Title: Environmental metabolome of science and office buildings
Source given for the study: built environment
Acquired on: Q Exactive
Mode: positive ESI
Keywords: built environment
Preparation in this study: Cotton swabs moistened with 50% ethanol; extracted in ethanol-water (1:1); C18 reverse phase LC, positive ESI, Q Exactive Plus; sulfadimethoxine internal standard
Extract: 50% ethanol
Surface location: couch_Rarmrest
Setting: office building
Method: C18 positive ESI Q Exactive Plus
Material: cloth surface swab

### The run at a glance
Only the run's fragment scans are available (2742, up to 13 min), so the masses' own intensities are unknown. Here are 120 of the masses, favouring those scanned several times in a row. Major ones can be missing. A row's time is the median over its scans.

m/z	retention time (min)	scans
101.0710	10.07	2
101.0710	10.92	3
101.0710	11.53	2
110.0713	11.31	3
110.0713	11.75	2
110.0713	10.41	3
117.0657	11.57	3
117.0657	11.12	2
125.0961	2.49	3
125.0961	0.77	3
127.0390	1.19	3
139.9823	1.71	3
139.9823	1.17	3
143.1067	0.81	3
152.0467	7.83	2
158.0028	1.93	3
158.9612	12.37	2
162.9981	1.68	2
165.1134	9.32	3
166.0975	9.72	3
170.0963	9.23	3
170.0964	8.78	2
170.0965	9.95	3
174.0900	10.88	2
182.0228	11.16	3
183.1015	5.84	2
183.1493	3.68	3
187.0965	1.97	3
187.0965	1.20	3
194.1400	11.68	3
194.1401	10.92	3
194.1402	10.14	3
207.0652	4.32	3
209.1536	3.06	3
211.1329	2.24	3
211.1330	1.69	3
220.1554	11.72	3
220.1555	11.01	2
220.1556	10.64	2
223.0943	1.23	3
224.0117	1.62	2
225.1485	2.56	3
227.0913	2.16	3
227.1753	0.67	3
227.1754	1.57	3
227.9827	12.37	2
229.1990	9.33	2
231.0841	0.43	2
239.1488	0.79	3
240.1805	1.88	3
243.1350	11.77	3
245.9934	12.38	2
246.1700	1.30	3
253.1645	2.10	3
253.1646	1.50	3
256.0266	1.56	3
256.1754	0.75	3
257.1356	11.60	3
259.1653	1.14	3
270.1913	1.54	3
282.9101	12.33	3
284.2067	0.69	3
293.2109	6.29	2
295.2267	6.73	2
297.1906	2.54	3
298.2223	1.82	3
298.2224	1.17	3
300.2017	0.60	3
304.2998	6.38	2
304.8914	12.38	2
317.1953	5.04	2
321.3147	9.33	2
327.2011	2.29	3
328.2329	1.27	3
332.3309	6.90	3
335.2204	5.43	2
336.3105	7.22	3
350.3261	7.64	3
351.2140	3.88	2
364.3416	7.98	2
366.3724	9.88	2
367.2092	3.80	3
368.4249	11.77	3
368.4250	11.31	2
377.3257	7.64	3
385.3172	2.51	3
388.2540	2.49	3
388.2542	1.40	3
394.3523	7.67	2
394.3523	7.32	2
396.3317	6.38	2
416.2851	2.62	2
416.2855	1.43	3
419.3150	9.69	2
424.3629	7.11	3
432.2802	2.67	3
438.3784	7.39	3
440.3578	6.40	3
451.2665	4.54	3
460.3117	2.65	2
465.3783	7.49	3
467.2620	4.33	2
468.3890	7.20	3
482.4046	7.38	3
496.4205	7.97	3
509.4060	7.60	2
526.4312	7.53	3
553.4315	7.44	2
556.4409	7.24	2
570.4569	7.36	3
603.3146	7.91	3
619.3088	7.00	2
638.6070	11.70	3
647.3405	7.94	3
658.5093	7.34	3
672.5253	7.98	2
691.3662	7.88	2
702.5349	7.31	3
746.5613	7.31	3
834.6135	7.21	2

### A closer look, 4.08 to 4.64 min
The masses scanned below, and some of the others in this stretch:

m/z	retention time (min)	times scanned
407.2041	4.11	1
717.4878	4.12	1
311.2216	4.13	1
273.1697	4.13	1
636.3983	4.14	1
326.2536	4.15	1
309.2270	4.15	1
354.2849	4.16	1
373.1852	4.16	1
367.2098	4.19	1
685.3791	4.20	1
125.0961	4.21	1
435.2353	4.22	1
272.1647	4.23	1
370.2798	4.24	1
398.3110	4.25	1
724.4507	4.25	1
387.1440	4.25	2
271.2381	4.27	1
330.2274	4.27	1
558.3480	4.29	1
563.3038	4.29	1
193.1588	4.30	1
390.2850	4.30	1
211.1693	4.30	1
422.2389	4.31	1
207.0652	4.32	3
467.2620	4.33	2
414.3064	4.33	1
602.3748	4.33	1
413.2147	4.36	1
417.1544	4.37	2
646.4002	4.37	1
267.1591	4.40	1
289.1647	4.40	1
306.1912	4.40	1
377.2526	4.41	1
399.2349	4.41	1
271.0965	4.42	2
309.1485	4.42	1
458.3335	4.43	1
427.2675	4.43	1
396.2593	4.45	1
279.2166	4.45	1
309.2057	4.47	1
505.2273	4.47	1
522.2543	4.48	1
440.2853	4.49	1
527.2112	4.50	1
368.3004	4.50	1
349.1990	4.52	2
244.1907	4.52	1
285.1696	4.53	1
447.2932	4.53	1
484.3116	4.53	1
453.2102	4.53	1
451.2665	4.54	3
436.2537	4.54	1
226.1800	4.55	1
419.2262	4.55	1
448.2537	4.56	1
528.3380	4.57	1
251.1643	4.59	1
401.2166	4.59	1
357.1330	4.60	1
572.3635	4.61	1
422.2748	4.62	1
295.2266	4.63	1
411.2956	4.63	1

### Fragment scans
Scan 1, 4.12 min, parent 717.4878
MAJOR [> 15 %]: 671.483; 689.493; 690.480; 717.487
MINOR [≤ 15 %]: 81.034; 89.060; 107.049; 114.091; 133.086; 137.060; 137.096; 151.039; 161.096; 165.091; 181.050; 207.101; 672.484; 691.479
Losses from the precursor: CO to 689.493, CH2O2 to 671.483. Fragments with one fitting formula: 165.091 C10H13O2+, 137.096 C9H13O+, 114.091 C6H12NO+, 89.060 C4H9O2+, 81.034 C5H5O+. Formula candidates: C37H69N2O11+ 0.16. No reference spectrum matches.

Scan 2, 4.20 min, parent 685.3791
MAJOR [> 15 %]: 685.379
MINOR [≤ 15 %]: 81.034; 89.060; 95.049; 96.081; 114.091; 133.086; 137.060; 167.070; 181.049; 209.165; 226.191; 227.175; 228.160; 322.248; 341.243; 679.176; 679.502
Fragments with one fitting formula: 167.070 C9H11O3+, 133.086 C6H13O3+, 114.091 C6H12NO+, 96.081 C6H10N+, 95.049 C6H7O+, 89.060 C4H9O2+, 81.034 C5H5O+. Commonly read as 89.060 (polyethylene glycol unit), though other structures fit. No confident formula. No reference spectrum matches.

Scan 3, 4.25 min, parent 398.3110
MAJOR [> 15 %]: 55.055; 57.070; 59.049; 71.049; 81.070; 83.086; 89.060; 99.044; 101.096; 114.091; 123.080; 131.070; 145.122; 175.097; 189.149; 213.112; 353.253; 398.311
Losses from the precursor: C2H7N to 353.253. Fragments with one fitting formula: 145.122 C8H17O2+, 131.070 C6H11O3+, 123.080 C8H11O+, 114.091 C6H12NO+, 101.096 C6H13O+, 99.044 C5H7O2+, 89.060 C4H9O2+, 83.086 C6H11+, 81.070 C6H9+, 71.049 C4H7O+, 59.049 C3H7O+, 57.070 C4H9+, 55.055 C4H7+. Commonly read as 89.060 (polyethylene glycol unit), though other structures fit. No confident formula. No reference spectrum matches.

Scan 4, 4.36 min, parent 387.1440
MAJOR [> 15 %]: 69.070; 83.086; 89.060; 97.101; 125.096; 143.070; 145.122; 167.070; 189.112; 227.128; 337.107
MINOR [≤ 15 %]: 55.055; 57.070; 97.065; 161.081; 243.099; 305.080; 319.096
Best ion formula, uncertain: C21H23O7+.
Assigned peaks: 337.107 C20H17O5+; 319.096 C20H15O4+; 305.080 C19H13O4+; 189.112 C9H17O4+; 167.070 C9H11O3+; 161.081 C7H13O4+; 143.070 C7H11O3+; 125.096 C8H13O+; 97.101 C7H13+; 97.065 C6H9O+; 89.060 C4H9O2+; 83.086 C6H11+; 69.070 C5H9+; 57.070 C4H9+; 55.055 C4H7+

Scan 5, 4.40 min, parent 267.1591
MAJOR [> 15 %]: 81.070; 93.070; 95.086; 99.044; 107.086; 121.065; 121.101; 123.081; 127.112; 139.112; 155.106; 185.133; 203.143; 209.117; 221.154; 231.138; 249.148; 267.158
The ion is C15H23O4+.
Assigned peaks: 267.158 C15H23O4+ precursor; 249.148 C15H21O3+ loss of H2O; 231.138 C15H19O2+ loss of 2 H2O; 221.154 C14H21O2+ loss of CH2O2; 209.117 C12H17O3+ loss of C3H6O; 203.143 C14H19O+ loss of CH2O2 + H2O; 185.133 C14H17+; 155.106 C9H15O2+; 139.112 C9H15O+; 127.112 C8H15O+; 123.081 C8H11O+; 121.101 C9H13+; 121.065 C8H9O+; 107.086 C8H11+; 99.044 C5H7O2+; 95.086 C7H11+; 93.070 C7H9+; 81.070 C6H9+

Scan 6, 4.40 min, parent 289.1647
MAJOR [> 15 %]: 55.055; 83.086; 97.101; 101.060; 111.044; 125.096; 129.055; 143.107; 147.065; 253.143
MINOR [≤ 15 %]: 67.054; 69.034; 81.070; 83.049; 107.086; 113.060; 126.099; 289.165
The ion is C14H25O6+.
Assigned peaks: 289.165 C14H25O6+ precursor; 253.143 C14H21O4+ loss of 2 H2O; 147.065 C6H11O4+; 143.107 C8H15O2+; 129.055 C6H9O3+; 125.096 C8H13O+; 113.060 C6H9O2+; 111.044 C6H7O2+; 107.086 C8H11+; 101.060 C5H9O2+; 97.101 C7H13+; 83.086 C6H11+; 83.049 C5H7O+; 81.070 C6H9+; 69.034 C4H5O+; 67.054 C5H7+; 55.055 C4H7+

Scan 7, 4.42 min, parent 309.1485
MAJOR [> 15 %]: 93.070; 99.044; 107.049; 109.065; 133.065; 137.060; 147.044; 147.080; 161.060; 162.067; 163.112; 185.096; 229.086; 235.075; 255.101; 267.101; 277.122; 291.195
The ion is C20H21O3+.
Assigned peaks: 277.122 C19H17O2+ loss of CH4O; 267.101 C17H15O3+ loss of C3H6; 255.101 C16H15O3+ loss of C4H6; 235.075 C16H11O2+ loss of C4H10O; 229.086 C14H13O3+ loss of C6H8; 185.096 C13H13O+; 163.112 C11H15O+; 162.067 C10H10O2+•; 161.060 C10H9O2+; 147.080 C10H11O+; 147.044 C9H7O2+; 137.060 C8H9O2+; 133.065 C9H9O+; 109.065 C7H9O+; 107.049 C7H7O+; 99.044 C5H7O2+; 93.070 C7H9+

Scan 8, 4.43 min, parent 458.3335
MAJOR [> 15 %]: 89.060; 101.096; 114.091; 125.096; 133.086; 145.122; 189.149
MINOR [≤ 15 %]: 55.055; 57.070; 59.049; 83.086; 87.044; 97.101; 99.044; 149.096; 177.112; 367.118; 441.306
Best ion formula, uncertain: C21H48NO9+.
Assigned peaks: 441.306 C21H45O9+ loss of NH3; 189.149 C10H21O3+; 177.112 C8H17O4+; 149.096 C10H13O+; 145.122 C8H17O2+; 133.086 C6H13O3+; 125.096 C8H13O+; 101.096 C6H13O+; 99.044 C5H7O2+; 97.101 C7H13+; 89.060 C4H9O2+; 87.044 C4H7O2+; 83.086 C6H11+; 59.049 C3H7O+; 57.070 C4H9+; 55.055 C4H7+

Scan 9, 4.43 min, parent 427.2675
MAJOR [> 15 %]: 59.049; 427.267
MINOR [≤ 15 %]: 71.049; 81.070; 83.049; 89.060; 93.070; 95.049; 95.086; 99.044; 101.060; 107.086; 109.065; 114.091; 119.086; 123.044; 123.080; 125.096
Fragments with one fitting formula: 125.096 C8H13O+, 123.080 C8H11O+, 123.044 C7H7O2+, 119.086 C9H11+, 114.091 C6H12NO+, 109.065 C7H9O+, 107.086 C8H11+, 101.060 C5H9O2+, 99.044 C5H7O2+, 95.086 C7H11+, 95.049 C6H7O+, 93.070 C7H9+, 89.060 C4H9O2+, 83.049 C5H7O+, 81.070 C6H9+, 71.049 C4H7O+, 59.049 C3H7O+. Commonly read as 89.060 (polyethylene glycol unit), though other structures fit. No confident formula. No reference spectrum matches.

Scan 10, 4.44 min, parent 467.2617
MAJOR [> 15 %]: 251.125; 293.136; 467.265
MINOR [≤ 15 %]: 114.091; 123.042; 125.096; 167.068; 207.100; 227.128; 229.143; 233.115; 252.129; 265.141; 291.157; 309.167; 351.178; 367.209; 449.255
Fragments with one fitting formula: 125.096 C8H13O+, 114.091 C6H12NO+. Formula candidates: C23H40NaO8+ 0.24. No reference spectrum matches.

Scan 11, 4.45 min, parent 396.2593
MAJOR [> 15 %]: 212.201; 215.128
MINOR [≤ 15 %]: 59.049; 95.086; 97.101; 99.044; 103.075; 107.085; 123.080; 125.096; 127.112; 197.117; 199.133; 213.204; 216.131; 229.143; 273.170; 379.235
Fragments with one fitting formula: 125.096 C8H13O+, 103.075 C5H11O2+, 59.049 C3H7O+. Formula candidates: C18H38NO8+ 0.42. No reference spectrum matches.

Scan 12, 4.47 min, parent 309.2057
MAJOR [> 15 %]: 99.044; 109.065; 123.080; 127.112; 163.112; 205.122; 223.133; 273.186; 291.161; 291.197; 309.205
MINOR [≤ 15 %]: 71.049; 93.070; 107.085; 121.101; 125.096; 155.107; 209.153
The ion is C18H29O4+.
Assigned peaks: 309.205 C18H29O4+ precursor; 223.133 C13H19O3+ loss of C5H10O; 209.153 C13H21O2+; 205.122 C13H17O2+; 163.112 C11H15O+; 155.107 C9H15O2+; 127.112 C8H15O+; 125.096 C8H13O+; 123.080 C8H11O+; 121.101 C9H13+; 109.065 C7H9O+; 107.085 C8H11+; 99.044 C5H7O2+; 93.070 C7H9+; 71.049 C4H7O+

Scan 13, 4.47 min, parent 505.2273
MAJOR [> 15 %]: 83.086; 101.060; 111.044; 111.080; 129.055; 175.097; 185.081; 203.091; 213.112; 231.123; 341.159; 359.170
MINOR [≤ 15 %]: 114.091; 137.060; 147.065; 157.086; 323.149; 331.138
Best ion formula, uncertain: C23H37O12+.
Assigned peaks: 359.170 C17H27O8+; 341.159 C17H25O7+; 331.138 C15H23O8+; 323.149 C17H23O6+; 231.123 C11H19O5+; 213.112 C11H17O4+; 203.091 C9H15O5+; 185.081 C9H13O4+; 175.097 C8H15O4+; 157.086 C8H13O3+; 147.065 C6H11O4+; 137.060 C8H9O2+; 129.055 C6H9O3+; 111.080 C7H11O+; 111.044 C6H7O2+; 101.060 C5H9O2+; 83.086 C6H11+

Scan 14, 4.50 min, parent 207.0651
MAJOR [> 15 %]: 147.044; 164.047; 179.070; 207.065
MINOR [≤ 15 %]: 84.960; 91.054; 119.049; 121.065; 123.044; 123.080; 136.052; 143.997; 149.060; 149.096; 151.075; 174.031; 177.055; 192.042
C11H11O4+; most likely C11H10O4 as [M+H]+. No structure assigned.
Assigned peaks: 207.065 C11H11O4+ precursor; 192.042 C10H8O4+•; 179.070 C10H11O3+ loss of CO; 177.055 C10H9O3+ loss of CH2O; 174.031 C10H6O3+•; 164.047 C9H8O3+•; 151.075 C9H11O2+ loss of C2O2; 149.060 C9H9O2+ loss of C2H2O2; 147.044 C9H7O2+ loss of C2H4O2; 136.052 C8H8O2+•; 123.080 C8H11O+ loss of C3O3; 123.044 C7H7O2+ loss of C4H4O2; 121.065 C8H9O+ loss of C3H2O3; 119.049 C8H7O+ loss of C3H4O3; 91.054 C7H7+

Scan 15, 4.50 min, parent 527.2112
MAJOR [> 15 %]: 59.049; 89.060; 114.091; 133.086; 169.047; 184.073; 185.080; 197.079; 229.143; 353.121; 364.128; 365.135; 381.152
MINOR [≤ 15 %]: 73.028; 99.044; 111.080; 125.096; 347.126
Best ion formula, uncertain: C23H36NaO12+.
Assigned peaks: 381.152 C17H26NaO8+; 353.121 C15H22NaO8+; 229.143 C12H21O4+; 197.079 C8H14NaO4+; 185.080 C9H13O4+; 169.047 C6H10NaO4+; 133.086 C6H13O3+; 125.096 C8H13O+; 111.080 C7H11O+; 99.044 C5H7O2+; 89.060 C4H9O2+; 73.028 C3H5O2+; 59.049 C3H7O+

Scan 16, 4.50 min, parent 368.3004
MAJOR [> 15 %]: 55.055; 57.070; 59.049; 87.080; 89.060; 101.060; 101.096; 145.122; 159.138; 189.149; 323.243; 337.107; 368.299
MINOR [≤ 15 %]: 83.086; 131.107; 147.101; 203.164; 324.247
C18H42NO6+; most likely C18H38O6 as [M+NH4]+. No structure assigned. Likely class: Organooxygen compounds.
Assigned peaks: 368.299 C18H42NO6+ precursor; 323.243 C16H35O6+ loss of C2H7N; 189.149 C10H21O3+; 159.138 C9H19O2+; 147.101 C7H15O3+; 145.122 C8H17O2+; 131.107 C7H15O2+; 101.096 C6H13O+; 101.060 C5H9O2+; 89.060 C4H9O2+; 87.080 C5H11O+; 83.086 C6H11+; 59.049 C3H7O+; 57.070 C4H9+; 55.055 C4H7+

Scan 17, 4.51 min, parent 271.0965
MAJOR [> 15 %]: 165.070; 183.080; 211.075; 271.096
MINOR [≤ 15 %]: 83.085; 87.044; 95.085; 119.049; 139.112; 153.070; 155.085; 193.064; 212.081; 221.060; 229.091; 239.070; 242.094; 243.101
Tentatively COc1cc(C=Cc2ccc(O)c(C=O)c2)ccc1O or a related isomer (C16H14O4, [M+H]+). Likely class: Stilbenes.
Structure candidates for C16H14O4 [M+H]+, most likely first: COc1cc(C=Cc2ccc(O)c(C=O)c2)ccc1O 12%; COc1cc(C=Cc2ccc(O)cc2)cc(C=O)c1O (in silico) 5%; none of these 83%
Assigned peaks: 271.096 C16H15O4+ precursor; 243.101 C15H15O3+ loss of CO; 242.094 C15H14O3+•; 239.070 C15H11O3+ loss of CH4O; 221.060 C15H9O2+; 211.075 C14H11O2+ loss of C2H4O2; 193.064 C14H9O+ loss of C2H6O3; 183.080 C13H11O+ loss of C3H4O3; 165.070 C13H9+; 155.085 C12H11+; 153.070 C12H9+; 119.049 C8H7O+; 87.044 C4H7O2+

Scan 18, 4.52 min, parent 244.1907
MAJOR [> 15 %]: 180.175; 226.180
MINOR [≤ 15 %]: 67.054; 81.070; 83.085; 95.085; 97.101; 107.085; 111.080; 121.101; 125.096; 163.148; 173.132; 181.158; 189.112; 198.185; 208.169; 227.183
C13H26NO3+; most likely C13H25NO3 as [M+H]+. No structure assigned.
Structure candidates for C13H25NO3 [M+H]+, most likely first: 13-amino-13-oxotridecanoic acid, NC(=O)CCCCCCCCCCCC(=O)O (in silico) 21%; none of these 79%
Assigned peaks: 226.180 C13H24NO2+ loss of H2O; 198.185 C12H24NO+ loss of CH2O2; 181.158 C12H21O+ loss of CH5NO2; 180.175 C12H22N+ loss of CH2O2 + H2O; 163.148 C12H19+; 125.096 C8H13O+; 107.085 C8H11+; 97.101 C7H13+; 95.085 C7H11+; 83.085 C6H11+; 81.070 C6H9+

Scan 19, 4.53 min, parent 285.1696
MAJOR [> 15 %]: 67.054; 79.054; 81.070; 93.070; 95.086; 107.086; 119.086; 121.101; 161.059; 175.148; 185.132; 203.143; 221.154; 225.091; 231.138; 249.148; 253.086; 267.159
C15H25O5+; most likely C15H24O5 as [M+H]+. No structure assigned.
Assigned peaks: 267.159 C15H23O4+ loss of H2O; 249.148 C15H21O3+ loss of 2 H2O; 231.138 C15H19O2+ loss of 3 H2O; 221.154 C14H21O2+ loss of CH2O2 + H2O; 203.143 C14H19O+; 185.132 C14H17+; 175.148 C13H19+; 121.101 C9H13+; 119.086 C9H11+; 107.086 C8H11+; 95.086 C7H11+; 93.070 C7H9+; 81.070 C6H9+; 79.054 C6H7+; 67.054 C5H7+

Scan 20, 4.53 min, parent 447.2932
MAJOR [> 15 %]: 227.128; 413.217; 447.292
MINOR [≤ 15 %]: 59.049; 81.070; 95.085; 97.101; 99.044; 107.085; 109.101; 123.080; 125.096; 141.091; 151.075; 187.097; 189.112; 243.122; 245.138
Tentatively PPG (7), CC(O)COC(C)COC(C)COC(C)COC(C)COC(C)COC(C)CO or a related isomer (C21H44O8, [M+Na]+). Another ion of the same compound would help confirm this.
Assigned peaks: 447.292 C21H44NaO8+ precursor; 245.138 C12H21O5+; 243.122 C12H19O5+; 227.128 C12H19O4+; 189.112 C9H17O4+; 187.097 C9H15O4+; 151.075 C9H11O2+; 141.091 C8H13O2+; 125.096 C8H13O+; 123.080 C8H11O+; 109.101 C8H13+; 107.085 C8H11+; 99.044 C5H7O2+; 97.101 C7H13+; 95.085 C7H11+; 81.070 C6H9+; 59.049 C3H7O+

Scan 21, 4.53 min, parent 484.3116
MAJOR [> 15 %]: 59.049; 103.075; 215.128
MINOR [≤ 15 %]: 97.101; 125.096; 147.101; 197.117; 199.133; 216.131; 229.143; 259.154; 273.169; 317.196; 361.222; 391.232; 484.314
Best ion formula, uncertain: C22H46NO10+. The call may need more than this one scan.
Assigned peaks: 484.314 C22H46NO10+ precursor; 229.143 C12H21O4+; 215.128 C11H19O4+; 199.133 C11H19O3+; 197.117 C11H17O3+; 147.101 C7H15O3+; 103.075 C5H11O2+; 59.049 C3H7O+

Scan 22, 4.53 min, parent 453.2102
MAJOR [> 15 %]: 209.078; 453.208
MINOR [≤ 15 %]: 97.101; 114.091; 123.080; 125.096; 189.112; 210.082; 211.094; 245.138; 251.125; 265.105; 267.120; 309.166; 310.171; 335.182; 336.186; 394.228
Best ion formula, uncertain: C21H34NaO9+.
Assigned peaks: 453.208 C21H34NaO9+ precursor; 335.182 C17H28NaO5+; 267.120 C12H20NaO5+; 265.105 C12H18NaO5+; 245.138 C12H21O5+; 211.094 C9H16NaO4+; 209.078 C9H14NaO4+; 189.112 C9H17O4+; 125.096 C8H13O+; 123.080 C8H11O+; 97.101 C7H13+

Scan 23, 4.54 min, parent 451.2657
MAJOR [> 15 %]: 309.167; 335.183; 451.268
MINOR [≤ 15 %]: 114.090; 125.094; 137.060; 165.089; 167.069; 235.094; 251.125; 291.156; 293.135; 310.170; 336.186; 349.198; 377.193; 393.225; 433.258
Best ion formula, uncertain: C23H40NaO7+. A better scan would help confirm this.
Assigned peaks: 451.268 C23H40NaO7+ precursor; 393.225 C20H34NaO6+ loss of C3H6O; 377.193 C19H30NaO6+ loss of C4H10O; 349.198 C18H30NaO5+; 335.183 C17H28NaO5+; 309.167 C15H26NaO5+; 293.135 C14H22NaO5+; 291.156 C15H24NaO4+; 251.125 C12H20NaO4+; 235.094 C11H16NaO4+; 165.089 C8H14NaO2+; 137.060 C8H9O2+; 125.094 C6H14NaO+

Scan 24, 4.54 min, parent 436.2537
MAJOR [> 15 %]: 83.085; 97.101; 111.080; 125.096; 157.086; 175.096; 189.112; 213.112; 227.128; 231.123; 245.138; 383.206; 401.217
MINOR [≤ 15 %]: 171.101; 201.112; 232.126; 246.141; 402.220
Best ion formula, uncertain: C20H38NO9+.
Assigned peaks: 401.217 C20H33O8+ loss of H2O + NH3; 383.206 C20H31O7+ loss of 2 H2O + NH3; 245.138 C12H21O5+; 231.123 C11H19O5+; 227.128 C12H19O4+; 213.112 C11H17O4+; 201.112 C10H17O4+; 189.112 C9H17O4+; 175.096 C8H15O4+; 171.101 C9H15O3+; 157.086 C8H13O3+; 125.096 C8H13O+; 111.080 C7H11O+; 97.101 C7H13+; 83.085 C6H11+

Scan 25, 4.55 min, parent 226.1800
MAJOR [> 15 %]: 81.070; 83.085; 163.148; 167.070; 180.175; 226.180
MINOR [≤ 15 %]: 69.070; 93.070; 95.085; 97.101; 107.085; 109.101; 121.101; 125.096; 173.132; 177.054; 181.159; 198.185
Best ion formula, uncertain: C13H24NO2+.
Assigned peaks: 226.180 C13H24NO2+ precursor; 198.185 C12H24NO+ loss of CO; 181.159 C12H21O+ loss of CH3NO; 180.175 C12H22N+ loss of CH2O2; 173.132 C13H17+ loss of 2 H2O + NH3; 163.148 C12H19+ loss of CH5NO2; 125.096 C8H13O+; 121.101 C9H13+; 109.101 C8H13+; 107.085 C8H11+; 97.101 C7H13+; 95.085 C7H11+; 93.070 C7H9+; 83.085 C6H11+; 81.070 C6H9+; 69.070 C5H9+

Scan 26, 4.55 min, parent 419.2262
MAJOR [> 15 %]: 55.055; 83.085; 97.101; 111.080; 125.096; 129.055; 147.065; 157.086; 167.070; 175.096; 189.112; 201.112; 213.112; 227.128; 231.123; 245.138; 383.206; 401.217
Best ion formula, uncertain: C20H35O9+.
Assigned peaks: 401.217 C20H33O8+ loss of H2O; 383.206 C20H31O7+ loss of 2 H2O; 245.138 C12H21O5+; 231.123 C11H19O5+; 227.128 C12H19O4+; 213.112 C11H17O4+; 201.112 C10H17O4+; 189.112 C9H17O4+; 175.096 C8H15O4+; 167.070 C9H11O3+; 157.086 C8H13O3+; 147.065 C6H11O4+; 129.055 C6H9O3+; 125.096 C8H13O+; 111.080 C7H11O+; 97.101 C7H13+; 83.085 C6H11+; 55.055 C4H7+

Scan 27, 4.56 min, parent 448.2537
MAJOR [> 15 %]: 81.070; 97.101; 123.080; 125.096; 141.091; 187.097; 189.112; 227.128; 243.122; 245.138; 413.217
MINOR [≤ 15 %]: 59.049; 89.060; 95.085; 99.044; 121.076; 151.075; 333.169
Best ion formula, uncertain: C21H38NO9+.
Assigned peaks: 413.217 C21H33O8+ loss of H2O + NH3; 333.169 C19H25O5+; 245.138 C12H21O5+; 243.122 C12H19O5+; 227.128 C12H19O4+; 189.112 C9H17O4+; 187.097 C9H15O4+; 151.075 C9H11O2+; 141.091 C8H13O2+; 125.096 C8H13O+; 123.080 C8H11O+; 99.044 C5H7O2+; 97.101 C7H13+; 95.085 C7H11+; 89.060 C4H9O2+; 81.070 C6H9+; 59.049 C3H7O+

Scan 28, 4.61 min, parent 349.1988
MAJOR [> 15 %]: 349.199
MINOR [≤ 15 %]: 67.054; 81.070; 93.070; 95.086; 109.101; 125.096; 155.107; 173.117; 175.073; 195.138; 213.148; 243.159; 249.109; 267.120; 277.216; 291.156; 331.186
Best ion formula, uncertain: C18H30NaO5+.
Assigned peaks: 349.199 C18H30NaO5+ precursor; 291.156 C15H24NaO4+ loss of C3H6O; 267.120 C12H20NaO5+ loss of C6H10; 249.109 C12H18NaO4+; 243.159 C13H23O4+; 213.148 C12H21O3+; 195.138 C12H19O2+; 175.073 C9H12NaO2+; 173.117 C9H17O3+; 155.107 C9H15O2+; 125.096 C8H13O+; 109.101 C8H13+; 95.086 C7H11+; 93.070 C7H9+; 81.070 C6H9+; 67.054 C5H7+

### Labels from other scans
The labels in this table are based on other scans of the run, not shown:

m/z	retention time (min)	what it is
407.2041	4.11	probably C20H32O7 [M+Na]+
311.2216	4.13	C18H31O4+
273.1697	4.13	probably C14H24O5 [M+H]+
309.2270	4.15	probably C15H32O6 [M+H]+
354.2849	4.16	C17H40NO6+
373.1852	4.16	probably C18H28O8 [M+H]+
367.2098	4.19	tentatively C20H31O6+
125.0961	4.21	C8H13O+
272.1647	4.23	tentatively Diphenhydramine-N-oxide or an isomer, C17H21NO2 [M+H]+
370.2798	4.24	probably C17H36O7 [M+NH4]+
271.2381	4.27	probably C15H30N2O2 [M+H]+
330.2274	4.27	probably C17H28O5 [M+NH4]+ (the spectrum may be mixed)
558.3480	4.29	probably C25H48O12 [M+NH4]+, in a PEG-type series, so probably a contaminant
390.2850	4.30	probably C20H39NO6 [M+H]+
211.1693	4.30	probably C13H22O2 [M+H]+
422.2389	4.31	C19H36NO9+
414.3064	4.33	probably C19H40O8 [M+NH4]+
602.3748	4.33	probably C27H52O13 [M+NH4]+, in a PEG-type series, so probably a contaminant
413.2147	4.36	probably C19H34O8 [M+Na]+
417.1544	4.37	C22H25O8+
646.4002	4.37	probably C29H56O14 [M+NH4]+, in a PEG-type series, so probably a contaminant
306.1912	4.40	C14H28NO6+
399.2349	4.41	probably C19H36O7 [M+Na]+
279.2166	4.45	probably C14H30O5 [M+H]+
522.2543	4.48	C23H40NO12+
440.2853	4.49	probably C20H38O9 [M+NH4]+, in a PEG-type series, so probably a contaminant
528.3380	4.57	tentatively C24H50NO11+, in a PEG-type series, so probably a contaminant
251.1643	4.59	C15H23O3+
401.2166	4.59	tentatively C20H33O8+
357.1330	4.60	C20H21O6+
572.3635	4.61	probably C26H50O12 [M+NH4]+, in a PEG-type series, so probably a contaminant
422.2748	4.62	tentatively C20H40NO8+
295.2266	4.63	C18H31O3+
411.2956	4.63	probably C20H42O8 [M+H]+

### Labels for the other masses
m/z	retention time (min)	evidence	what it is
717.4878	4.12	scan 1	not assigned
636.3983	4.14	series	likely an ethoxylated polymer, in a series with steps of C2H4O
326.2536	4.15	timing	probably [M+NH4]+ of the molecule that gives 309.2270 (C15H32O6)
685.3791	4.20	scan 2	not assigned
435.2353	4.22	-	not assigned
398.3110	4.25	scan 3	not assigned
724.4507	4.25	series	likely an ethoxylated polymer, in a series with steps of C2H4O
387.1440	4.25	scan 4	tentatively C21H23O7+
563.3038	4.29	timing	probably [M+Na]+ of the molecule that gives 558.3480 (C25H48O12), in a PEG-type series, so probably a contaminant
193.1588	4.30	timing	probably [M+H-H2O]+ of the molecule that gives 211.1693 (C13H22O2)
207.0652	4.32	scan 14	probably C11H10O4 [M+H]+
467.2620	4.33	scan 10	not assigned
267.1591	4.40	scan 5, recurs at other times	C15H23O4+ (perhaps background, or a peak's tail)
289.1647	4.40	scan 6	C14H25O6+
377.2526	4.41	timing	probably [M+H]+ of the molecule that gives 399.2349 (C19H36O7)
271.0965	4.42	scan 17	tentatively COc1cc(C=Cc2ccc(O)c(C=O)c2)ccc1O or an isomer, C16H14O4 [M+H]+
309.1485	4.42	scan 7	C20H21O3+
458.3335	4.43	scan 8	tentatively C21H48NO9+
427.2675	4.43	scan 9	not assigned
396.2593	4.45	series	likely an ethoxylated polymer, in a series with steps of C2H4O
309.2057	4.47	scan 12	C18H29O4+
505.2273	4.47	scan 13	tentatively C23H37O12+
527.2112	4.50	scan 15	tentatively C23H36NaO12+
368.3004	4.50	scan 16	probably C18H38O6 [M+NH4]+
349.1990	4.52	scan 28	tentatively C18H30NaO5+
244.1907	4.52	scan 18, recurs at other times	probably C13H25NO3 [M+H]+ (perhaps background, or a peak's tail)
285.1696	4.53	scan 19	probably C15H24O5 [M+H]+
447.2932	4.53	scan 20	tentatively PPG (7) or an isomer, C21H44O8 [M+Na]+, usually a lab contaminant
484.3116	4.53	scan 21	tentatively C22H46NO10+, in a PEG-type series, so probably a contaminant
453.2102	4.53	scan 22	tentatively C21H34NaO9+
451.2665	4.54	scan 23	tentatively C23H40NaO7+
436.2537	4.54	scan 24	tentatively C20H38NO9+
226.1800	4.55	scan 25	tentatively C13H24NO2+
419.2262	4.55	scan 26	tentatively C20H35O9+
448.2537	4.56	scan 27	tentatively C21H38NO9+

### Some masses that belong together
- At 4.15 min, 2 masses probably come from one molecule, C15H32O6: 309.2270 [M+H]+ and 326.2536 [M+NH4]+.
- At 4.29 min, 2 masses probably come from one molecule, C25H48O12, in a PEG-type series, so probably a contaminant: 558.3480 [M+NH4]+ and 563.3038 [M+Na]+.
- At 4.30 min, 2 masses probably come from one molecule, C13H22O2: 211.1693 [M+H]+ and 193.1588 [M+H-H2O]+.
- At 4.41 min, 2 masses probably come from one molecule, C19H36O7: 399.2349 [M+Na]+ and 377.2526 [M+H]+.